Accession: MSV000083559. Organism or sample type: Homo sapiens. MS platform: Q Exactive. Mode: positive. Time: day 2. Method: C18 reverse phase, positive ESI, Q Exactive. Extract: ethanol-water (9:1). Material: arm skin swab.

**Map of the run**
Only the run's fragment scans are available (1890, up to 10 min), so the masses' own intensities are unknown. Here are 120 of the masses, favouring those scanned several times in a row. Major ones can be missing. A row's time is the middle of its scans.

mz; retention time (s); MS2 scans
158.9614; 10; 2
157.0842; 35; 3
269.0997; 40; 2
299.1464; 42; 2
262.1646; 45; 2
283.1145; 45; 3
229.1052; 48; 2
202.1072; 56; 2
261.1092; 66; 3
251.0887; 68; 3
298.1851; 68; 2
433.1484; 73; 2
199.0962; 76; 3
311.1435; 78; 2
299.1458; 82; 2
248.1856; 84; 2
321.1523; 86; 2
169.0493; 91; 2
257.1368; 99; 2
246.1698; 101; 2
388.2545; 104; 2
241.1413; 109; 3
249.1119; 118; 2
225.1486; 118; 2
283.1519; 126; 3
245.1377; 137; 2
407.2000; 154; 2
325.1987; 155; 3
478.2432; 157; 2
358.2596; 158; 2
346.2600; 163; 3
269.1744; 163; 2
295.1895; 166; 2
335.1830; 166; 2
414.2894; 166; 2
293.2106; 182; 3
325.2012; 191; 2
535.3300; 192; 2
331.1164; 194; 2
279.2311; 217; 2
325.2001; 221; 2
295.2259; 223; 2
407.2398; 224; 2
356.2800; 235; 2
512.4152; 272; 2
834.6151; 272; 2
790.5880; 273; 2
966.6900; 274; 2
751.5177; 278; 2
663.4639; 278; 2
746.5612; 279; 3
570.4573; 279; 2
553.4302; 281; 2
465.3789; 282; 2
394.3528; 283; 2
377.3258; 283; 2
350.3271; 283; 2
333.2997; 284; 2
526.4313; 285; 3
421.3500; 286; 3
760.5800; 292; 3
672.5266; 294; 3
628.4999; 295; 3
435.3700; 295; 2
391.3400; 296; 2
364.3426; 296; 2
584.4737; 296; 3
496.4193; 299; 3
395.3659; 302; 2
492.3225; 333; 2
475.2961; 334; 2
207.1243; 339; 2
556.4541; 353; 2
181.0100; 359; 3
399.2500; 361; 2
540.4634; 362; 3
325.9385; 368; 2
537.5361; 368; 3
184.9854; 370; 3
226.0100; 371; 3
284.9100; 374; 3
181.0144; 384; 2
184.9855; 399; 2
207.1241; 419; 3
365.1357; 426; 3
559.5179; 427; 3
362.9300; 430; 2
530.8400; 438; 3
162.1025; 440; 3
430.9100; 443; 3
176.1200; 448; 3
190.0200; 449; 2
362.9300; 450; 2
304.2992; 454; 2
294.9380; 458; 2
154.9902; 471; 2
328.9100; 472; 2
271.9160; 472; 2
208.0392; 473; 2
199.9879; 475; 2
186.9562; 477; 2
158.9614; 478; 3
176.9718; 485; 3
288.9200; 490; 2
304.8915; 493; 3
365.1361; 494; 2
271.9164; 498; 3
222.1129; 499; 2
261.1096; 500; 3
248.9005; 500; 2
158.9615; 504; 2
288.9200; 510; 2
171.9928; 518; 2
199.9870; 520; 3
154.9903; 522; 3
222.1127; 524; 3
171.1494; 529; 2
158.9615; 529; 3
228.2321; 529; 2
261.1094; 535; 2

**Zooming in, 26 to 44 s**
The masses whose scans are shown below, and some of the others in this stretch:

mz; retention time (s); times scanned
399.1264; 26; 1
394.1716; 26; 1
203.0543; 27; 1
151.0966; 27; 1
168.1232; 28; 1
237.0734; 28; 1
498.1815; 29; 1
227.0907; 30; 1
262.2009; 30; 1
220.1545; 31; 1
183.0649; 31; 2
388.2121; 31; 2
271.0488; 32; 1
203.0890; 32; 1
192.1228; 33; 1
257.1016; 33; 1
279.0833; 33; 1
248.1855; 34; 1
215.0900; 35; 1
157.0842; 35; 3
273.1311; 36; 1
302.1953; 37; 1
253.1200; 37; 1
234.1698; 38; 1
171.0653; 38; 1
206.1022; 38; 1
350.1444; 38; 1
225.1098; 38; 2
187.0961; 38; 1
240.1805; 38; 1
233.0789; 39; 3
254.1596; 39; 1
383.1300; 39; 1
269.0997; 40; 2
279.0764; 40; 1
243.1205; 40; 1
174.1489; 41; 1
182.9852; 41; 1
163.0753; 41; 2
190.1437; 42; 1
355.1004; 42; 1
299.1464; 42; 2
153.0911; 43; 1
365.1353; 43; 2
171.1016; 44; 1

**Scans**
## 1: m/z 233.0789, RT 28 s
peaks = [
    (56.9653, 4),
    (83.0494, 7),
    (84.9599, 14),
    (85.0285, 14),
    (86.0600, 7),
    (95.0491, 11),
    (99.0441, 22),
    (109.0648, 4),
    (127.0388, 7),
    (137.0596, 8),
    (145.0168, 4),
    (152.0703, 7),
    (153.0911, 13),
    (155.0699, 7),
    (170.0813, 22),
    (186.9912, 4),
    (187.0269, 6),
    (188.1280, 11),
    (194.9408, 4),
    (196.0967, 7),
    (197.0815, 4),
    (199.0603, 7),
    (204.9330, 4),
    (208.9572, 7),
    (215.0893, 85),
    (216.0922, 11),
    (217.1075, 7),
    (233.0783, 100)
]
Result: Fragments with one fitting formula: 86.0600 C4H8NO+, 85.0285 C4H5O2+, 83.0494 C5H7O+.

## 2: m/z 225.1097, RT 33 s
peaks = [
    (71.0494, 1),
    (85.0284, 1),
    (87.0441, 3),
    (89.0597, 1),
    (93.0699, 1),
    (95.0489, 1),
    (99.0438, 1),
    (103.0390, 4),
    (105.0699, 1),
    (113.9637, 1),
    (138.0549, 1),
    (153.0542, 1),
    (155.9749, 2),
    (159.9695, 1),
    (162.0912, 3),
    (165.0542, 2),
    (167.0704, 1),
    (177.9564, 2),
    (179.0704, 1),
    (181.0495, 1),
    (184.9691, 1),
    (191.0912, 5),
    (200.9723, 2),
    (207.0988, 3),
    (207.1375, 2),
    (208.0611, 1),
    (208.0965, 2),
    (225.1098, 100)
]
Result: Likely formula C10H18O4 ([M+Na]+, ion C10H18NaO4+).

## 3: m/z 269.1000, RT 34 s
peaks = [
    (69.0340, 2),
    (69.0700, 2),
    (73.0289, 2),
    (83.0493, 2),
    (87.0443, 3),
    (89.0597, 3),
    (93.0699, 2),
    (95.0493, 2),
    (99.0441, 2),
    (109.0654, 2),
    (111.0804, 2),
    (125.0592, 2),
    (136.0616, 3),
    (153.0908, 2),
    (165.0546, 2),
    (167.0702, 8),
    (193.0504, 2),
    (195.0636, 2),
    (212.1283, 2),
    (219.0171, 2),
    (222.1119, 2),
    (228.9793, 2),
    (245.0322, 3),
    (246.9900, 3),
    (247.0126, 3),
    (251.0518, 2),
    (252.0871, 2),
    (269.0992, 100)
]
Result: Fragments with one fitting formula: 109.0654 C7H9O+, 93.0699 C7H9+, 89.0597 C4H9O2+, 87.0443 C4H7O2+, 73.0289 C3H5O2+, 69.0700 C5H9+, 69.0340 C4H5O+. Often a marker: 89.0597 (polyethylene glycol unit); isomers are possible.

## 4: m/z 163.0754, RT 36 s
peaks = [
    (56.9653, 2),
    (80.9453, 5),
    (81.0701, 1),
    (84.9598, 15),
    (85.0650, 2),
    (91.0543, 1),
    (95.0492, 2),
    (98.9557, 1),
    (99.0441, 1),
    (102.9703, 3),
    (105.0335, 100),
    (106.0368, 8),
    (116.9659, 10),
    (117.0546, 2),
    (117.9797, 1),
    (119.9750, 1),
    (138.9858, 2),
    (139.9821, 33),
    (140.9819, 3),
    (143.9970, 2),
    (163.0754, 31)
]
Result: Composition C10H11O2+; not identified further.
Peaks: 105.0335 = C7H5O+ (C3H6O lost); 163.0754 = C10H11O2+ (precursor)

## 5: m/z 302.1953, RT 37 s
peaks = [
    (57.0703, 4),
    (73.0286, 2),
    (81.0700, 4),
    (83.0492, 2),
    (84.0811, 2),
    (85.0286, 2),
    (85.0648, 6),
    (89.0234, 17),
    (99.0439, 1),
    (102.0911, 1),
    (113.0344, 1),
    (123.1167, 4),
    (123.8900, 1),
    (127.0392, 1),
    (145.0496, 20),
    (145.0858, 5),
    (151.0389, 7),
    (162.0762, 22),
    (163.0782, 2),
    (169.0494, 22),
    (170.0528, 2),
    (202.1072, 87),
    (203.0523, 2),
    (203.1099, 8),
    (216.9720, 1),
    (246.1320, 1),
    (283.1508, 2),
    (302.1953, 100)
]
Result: [M+H]+ of C15H27NO5, probably CC1(C)CC(O)CC(C)(C)N1CCOC(=O)CCC(=O)O.
Candidates for C15H27NO5 [M+H]+, with the chance of each: CC1(C)CC(O)CC(C)(C)N1CCOC(=O)CCC(=O)O (70%); other (30%)
Peaks: 57.0703 = C4H9+; 81.0700 = C6H9+; 85.0648 = C5H9O+; 89.0234 = C3H5O3+; 123.1167 = C9H15+ (C6H13NO5 lost); 145.0496 = C6H9O4+ (piece *CCOC(=O)CCC(=O)O); 145.0858 = C7H13O3+ (C8H15NO2 lost); 151.0389 = C8H7O3+; 162.0762 = C6H12NO4+ (C9H16O lost); 202.1072 = C9H16NO4+ (C6H12O lost); 302.1953 = C15H28NO5+ (precursor)

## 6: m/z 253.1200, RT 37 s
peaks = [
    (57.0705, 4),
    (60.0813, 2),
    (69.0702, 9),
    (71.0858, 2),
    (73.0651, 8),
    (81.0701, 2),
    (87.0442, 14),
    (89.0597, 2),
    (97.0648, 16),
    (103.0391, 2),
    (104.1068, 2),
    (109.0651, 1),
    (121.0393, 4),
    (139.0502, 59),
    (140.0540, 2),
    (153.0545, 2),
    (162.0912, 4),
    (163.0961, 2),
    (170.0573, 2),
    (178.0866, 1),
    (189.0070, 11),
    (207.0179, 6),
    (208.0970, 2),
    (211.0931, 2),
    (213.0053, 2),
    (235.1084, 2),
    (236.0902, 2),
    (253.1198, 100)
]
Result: Likely formula C12H16N2O4 ([M+H]+, ion C12H17N2O4+).
Peaks: 57.0705 = C4H9+ (C8H8N2O4 lost); 69.0702 = C5H9+ (C7H8N2O4 lost); 73.0651 = C4H9O+ (C8H8N2O3 lost); 87.0442 = C4H7O2+ (C8H10N2O2 lost); 97.0648 = C6H9O+ (C6H8N2O3 lost); 121.0393 = C6H5N2O+ (C6H12O3 lost); 139.0502 = C6H7N2O2+ (C6H10O2 lost); 162.0912 = C10H12NO+ (C2H5NO3 lost); 235.1084 = C12H15N2O3+ (H2O lost); 253.1198 = C12H17N2O4+ (precursor)

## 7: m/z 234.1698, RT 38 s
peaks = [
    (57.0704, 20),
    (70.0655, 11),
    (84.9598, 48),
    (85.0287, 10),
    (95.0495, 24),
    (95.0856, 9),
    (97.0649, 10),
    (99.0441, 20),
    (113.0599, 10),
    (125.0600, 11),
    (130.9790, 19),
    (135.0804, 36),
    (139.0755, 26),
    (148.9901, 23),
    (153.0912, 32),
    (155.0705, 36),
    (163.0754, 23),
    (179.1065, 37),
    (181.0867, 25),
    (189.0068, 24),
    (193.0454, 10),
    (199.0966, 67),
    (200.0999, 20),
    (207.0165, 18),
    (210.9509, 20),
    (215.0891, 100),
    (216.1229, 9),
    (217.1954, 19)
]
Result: Likely formula C11H20O4 ([M+NH4]+, ion C11H24NO4+).

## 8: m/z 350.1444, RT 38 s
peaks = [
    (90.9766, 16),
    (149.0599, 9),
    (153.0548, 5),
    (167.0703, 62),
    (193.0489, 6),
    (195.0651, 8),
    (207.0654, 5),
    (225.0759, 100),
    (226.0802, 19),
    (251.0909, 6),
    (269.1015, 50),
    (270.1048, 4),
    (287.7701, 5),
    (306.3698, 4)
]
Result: Best ion formula, uncertain: C14H24NO9+.
Peaks: 149.0599 = C9H9O2+; 153.0548 = C8H9O3+ (C6H15NO6 lost); 167.0703 = C9H11O3+ (C5H13NO6 lost); 207.0654 = C11H11O4+; 225.0759 = C11H13O5+; 251.0909 = C13H15O5+; 269.1015 = C13H17O6+

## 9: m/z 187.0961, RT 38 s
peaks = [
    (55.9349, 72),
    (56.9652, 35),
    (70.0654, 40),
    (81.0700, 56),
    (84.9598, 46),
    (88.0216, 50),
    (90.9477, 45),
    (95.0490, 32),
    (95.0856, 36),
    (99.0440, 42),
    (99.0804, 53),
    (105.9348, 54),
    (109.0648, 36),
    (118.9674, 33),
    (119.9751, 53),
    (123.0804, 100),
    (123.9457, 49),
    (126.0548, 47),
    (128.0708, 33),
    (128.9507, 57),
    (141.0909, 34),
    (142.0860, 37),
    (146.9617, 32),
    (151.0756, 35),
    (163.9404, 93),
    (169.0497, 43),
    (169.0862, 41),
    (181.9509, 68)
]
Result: Losses from the precursor: H2O to 169.0862, 2 H2O to 151.0756, CH2O2 to 141.0909, CH2O2 + H2O to 123.0804. Fragments with one fitting formula: 95.0856 C7H11+, 81.0700 C6H9+, 70.0654 C4H8N+. Often a marker: 70.0654 (proline immonium); isomers are possible.

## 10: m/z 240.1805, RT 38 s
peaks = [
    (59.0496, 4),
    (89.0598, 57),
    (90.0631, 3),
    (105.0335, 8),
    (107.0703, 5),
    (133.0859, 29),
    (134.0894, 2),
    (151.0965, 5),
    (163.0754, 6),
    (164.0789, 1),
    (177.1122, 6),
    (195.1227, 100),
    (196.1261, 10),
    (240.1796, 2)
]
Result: [M+NH4]+ of C10H22O5, probably 3,6,9,12-Tetraoxatetradecan-1-ol, CCOCCOCCOCCOCCO. Class: Organooxygen compounds.
Candidates for C10H22O5 [M+NH4]+, with the chance of each: 3,6,9,12-Tetraoxatetradecan-1-ol, CCOCCOCCOCCOCCO (73%); other (27%)
Peaks: 89.0598 = C4H9O2+; 107.0703 = C4H11O3+ (piece *OCCOCCO); 151.0965 = C6H15O4+ (piece *OCCOCCOCCO); 177.1122 = C8H17O4+; 195.1227 = C8H19O5+ (C2H7N lost); 240.1796 = C10H26NO5+ (precursor)

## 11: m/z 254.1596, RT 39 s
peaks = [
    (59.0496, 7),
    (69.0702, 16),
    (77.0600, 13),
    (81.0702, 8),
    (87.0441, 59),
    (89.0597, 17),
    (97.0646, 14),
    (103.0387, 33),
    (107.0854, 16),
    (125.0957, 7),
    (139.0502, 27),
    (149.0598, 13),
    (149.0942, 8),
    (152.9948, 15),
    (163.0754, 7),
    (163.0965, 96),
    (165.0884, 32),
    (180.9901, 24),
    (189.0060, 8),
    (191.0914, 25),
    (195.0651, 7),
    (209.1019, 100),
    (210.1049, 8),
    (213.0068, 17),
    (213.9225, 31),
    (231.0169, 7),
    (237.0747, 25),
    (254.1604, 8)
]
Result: Likely formula C10H20O6 ([M+NH4]+, ion C10H24NO6+).
Peaks: 59.0496 = C3H7O+ (C7H17NO5 lost); 69.0702 = C5H9+; 77.0600 = C3H9O2+ (C7H15NO4 lost); 81.0702 = C6H9+; 87.0441 = C4H7O2+; 89.0597 = C4H9O2+ (C6H15NO4 lost); 97.0646 = C6H9O+; 103.0387 = C4H7O3+; 107.0854 = C8H11+; 125.0957 = C8H13O+; 163.0965 = C7H15O4+ (C3H9NO2 lost); 191.0914 = C8H15O5+; 209.1019 = C8H17O6+ (C2H7N lost); 254.1604 = C10H24NO6+ (precursor)

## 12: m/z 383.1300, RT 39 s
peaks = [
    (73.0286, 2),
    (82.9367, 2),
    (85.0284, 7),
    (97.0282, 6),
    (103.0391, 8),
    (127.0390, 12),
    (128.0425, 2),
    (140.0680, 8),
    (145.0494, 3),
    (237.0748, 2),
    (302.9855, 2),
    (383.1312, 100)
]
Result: Best ion formula, uncertain: C16H24NaO9+. This scan alone may not settle the call.
Peaks: 73.0286 = C3H5O2+; 85.0284 = C4H5O2+; 97.0282 = C5H5O2+; 103.0391 = C4H7O3+; 127.0390 = C6H7O3+; 145.0494 = C6H9O4+; 383.1312 = C16H24NaO9+ (precursor)

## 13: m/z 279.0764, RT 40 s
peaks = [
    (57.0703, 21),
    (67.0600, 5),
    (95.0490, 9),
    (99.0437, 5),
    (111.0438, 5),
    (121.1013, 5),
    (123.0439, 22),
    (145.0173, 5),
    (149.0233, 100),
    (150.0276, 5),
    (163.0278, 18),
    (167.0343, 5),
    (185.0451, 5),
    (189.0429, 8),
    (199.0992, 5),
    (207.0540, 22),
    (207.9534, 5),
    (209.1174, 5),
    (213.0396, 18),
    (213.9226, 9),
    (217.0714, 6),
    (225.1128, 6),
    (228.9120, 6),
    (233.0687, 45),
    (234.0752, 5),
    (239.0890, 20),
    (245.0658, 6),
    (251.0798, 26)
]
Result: Fragments with one fitting formula: 121.1013 C9H13+, 57.0703 C4H9+.

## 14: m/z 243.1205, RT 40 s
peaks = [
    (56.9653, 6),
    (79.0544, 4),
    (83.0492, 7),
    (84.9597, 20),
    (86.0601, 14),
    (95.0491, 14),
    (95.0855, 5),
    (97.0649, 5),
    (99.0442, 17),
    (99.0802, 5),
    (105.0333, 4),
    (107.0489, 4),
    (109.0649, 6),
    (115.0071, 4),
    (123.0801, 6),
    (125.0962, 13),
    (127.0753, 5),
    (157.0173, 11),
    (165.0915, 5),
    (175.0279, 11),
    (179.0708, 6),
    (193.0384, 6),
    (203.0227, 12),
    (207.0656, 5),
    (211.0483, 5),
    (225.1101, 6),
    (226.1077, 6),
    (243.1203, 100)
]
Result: Best ion formula, uncertain: C10H20NaO5+. This ion alone may not settle the call.

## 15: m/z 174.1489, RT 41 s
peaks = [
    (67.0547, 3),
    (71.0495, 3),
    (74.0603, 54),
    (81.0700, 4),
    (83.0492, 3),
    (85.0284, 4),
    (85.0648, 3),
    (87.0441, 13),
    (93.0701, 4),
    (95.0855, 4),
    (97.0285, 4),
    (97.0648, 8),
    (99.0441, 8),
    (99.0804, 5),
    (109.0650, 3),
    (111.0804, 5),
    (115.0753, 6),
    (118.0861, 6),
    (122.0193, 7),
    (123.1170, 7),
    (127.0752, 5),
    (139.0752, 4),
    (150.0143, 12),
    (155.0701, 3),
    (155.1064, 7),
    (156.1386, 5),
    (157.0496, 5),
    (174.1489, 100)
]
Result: [M+H]+ of C9H19NO2; best candidate, uncertain: CC1(C)CC(O)CC(C)(C)N1O.
Candidates for C9H19NO2 [M+H]+, with the chance of each: CC1(C)CC(O)CC(C)(C)N1O (55%); 3,3,7,7-tetramethyloxazepan-5-ol, CC1(C)CC(O)CC(C)(C)ON1 (3%); other (42%)
Peaks: 67.0547 = C5H7+; 71.0495 = C4H7O+ (C5H13NO lost); 74.0603 = C3H8NO+ (C6H12O lost); 81.0700 = C6H9+; 83.0492 = C5H7O+; 85.0284 = C4H5O2+; 85.0648 = C5H9O+ (C4H11NO lost); 87.0441 = C4H7O2+ (C5H13N lost); 93.0701 = C7H9+; 95.0855 = C7H11+; 97.0648 = C6H9O+; 99.0804 = C6H11O+ (C3H9NO lost); 111.0804 = C7H11O+; 115.0753 = C6H11O2+ (C3H9N lost); 118.0861 = C5H12NO2+ (C4H8 lost); 156.1386 = C9H18NO+ (H2O lost); 174.1489 = C9H20NO2+ (precursor)

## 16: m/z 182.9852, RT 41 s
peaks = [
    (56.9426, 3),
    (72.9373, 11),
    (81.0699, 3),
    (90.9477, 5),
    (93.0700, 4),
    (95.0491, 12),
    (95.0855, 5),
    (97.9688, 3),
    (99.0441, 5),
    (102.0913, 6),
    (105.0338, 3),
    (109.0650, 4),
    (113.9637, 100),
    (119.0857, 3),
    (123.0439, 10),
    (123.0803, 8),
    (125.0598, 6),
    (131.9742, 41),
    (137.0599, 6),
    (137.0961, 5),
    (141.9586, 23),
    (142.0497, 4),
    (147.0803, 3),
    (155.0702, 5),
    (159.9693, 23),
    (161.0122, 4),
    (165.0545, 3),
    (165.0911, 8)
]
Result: Reads as iron adduct ion (FeC5H7N2O2+). This scan alone may not settle the call.

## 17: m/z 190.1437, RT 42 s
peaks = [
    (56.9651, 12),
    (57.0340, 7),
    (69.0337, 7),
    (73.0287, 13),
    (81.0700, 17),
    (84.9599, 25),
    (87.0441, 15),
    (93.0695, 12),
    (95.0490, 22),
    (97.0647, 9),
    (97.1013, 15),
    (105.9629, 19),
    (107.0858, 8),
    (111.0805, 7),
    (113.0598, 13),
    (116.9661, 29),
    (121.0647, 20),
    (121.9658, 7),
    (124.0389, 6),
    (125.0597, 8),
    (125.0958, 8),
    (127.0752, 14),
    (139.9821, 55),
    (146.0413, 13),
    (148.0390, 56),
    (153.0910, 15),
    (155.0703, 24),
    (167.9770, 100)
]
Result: Likely formula C9H16O3 ([M+NH4]+, ion C9H20NO3+). Some main peaks are unassigned, so the spectrum may be mixed.

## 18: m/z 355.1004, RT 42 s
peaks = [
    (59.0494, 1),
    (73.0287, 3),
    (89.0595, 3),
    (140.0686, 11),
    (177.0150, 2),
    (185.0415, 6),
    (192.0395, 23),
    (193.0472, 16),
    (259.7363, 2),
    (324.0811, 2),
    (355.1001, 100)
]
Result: Likely formula C14H20O9 ([M+Na]+, ion C14H20NaO9+).
Candidates for C14H20O9 [M+Na]+, with the chance of each: Leonuriside A, COc1cc(O)cc(OC)c1OC1OC(CO)C(O)C(O)C1O (8%); Koaburaside, COc1cc(OC2OC(CO)C(O)C(O)C2O)cc(OC)c1O (5%); other (87%)
Peaks: 59.0494 = C3H7O+; 73.0287 = C3H5O2+; 89.0595 = C4H9O2+; 177.0150 = C7H6NaO4+ (C7H14O5 lost); 185.0415 = C6H10NaO5+ (C8H10O4 lost); 192.0395 = C8H9NaO4+•; 193.0472 = C8H10NaO4+ (C6H10O5 lost); 355.1001 = C14H20NaO9+ (precursor)

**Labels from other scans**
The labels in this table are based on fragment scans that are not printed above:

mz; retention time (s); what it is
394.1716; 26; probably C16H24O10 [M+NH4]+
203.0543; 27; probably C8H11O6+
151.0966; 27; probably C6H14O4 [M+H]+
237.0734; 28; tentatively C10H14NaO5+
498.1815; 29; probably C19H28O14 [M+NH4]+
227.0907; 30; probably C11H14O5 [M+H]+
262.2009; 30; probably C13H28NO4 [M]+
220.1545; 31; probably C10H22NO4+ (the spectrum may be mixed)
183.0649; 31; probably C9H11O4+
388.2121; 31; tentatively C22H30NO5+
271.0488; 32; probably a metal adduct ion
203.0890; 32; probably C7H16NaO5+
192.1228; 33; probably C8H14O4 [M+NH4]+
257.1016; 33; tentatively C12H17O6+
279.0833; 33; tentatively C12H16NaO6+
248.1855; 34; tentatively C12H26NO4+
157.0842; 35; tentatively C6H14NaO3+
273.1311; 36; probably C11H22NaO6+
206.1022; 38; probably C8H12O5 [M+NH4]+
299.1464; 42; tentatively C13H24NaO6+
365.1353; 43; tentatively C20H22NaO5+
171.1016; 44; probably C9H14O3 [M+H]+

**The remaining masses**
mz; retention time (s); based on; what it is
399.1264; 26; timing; probably [M+Na]+ of the molecule that gives 394.1716 (C16H24O10)
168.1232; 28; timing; probably [M+NH4]+ of the molecule that gives 151.0966 (C6H14O4)
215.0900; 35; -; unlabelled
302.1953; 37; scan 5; likely CC1(C)CC(O)CC(C)(C)N1CCOC(=O)CCC(=O)O, C15H27NO5 [M+H]+, usually a lab contaminant
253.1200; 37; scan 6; probably C12H16N2O4 [M+H]+
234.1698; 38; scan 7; probably C11H20O4 [M+NH4]+
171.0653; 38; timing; probably [M+H-H2O]+ of the molecule that gives 206.1022 (C8H12O5)
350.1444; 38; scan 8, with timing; probably [M+NH4]+ of the molecule that gives 355.1004 (C14H20O9)
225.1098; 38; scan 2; probably C10H18O4 [M+Na]+
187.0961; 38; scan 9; unlabelled
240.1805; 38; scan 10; likely 3,6,9,12-Tetraoxatetradecan-1-ol, C10H22O5 [M+NH4]+, usually a lab contaminant
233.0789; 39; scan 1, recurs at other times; unlabelled (perhaps background, or a peak's tail)
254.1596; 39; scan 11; probably C10H20O6 [M+NH4]+
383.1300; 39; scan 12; tentatively C16H24NaO9+
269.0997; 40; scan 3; unlabelled
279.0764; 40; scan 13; unlabelled
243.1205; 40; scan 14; tentatively C10H20NaO5+
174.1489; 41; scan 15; tentatively CC1(C)CC(O)CC(C)(C)N1O, C9H19NO2 [M+H]+
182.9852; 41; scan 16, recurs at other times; probably an iron adduct ion (perhaps background, or a peak's tail)
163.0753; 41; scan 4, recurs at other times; C10H11O2+ (perhaps background, or a peak's tail)
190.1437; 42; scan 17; probably C9H16O3 [M+NH4]+ (the spectrum may be mixed)
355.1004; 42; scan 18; probably C14H20O9 [M+Na]+
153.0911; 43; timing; probably [M+H-H2O]+ of the molecule that gives 171.1016 (C9H14O3)

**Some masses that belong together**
- At 26 s, 2 masses probably come from one molecule, C16H24O10: 394.1716 [M+NH4]+ and 399.1264 [M+Na]+.
- At 27 s, 2 masses probably come from one molecule, C6H14O4: 151.0966 [M+H]+ and 168.1232 [M+NH4]+.
- At 38 s, 2 masses probably come from one molecule, C8H12O5: 206.1022 [M+NH4]+ and 171.0653 [M+H-H2O]+.
- At 42 s, 2 masses probably come from one molecule, C14H20O9: 355.1004 [M+Na]+ and 350.1444 [M+NH4]+.
- At 44 s, 2 masses probably come from one molecule, C9H14O3: 171.1016 [M+H]+ and 153.0911 [M+H-H2O]+.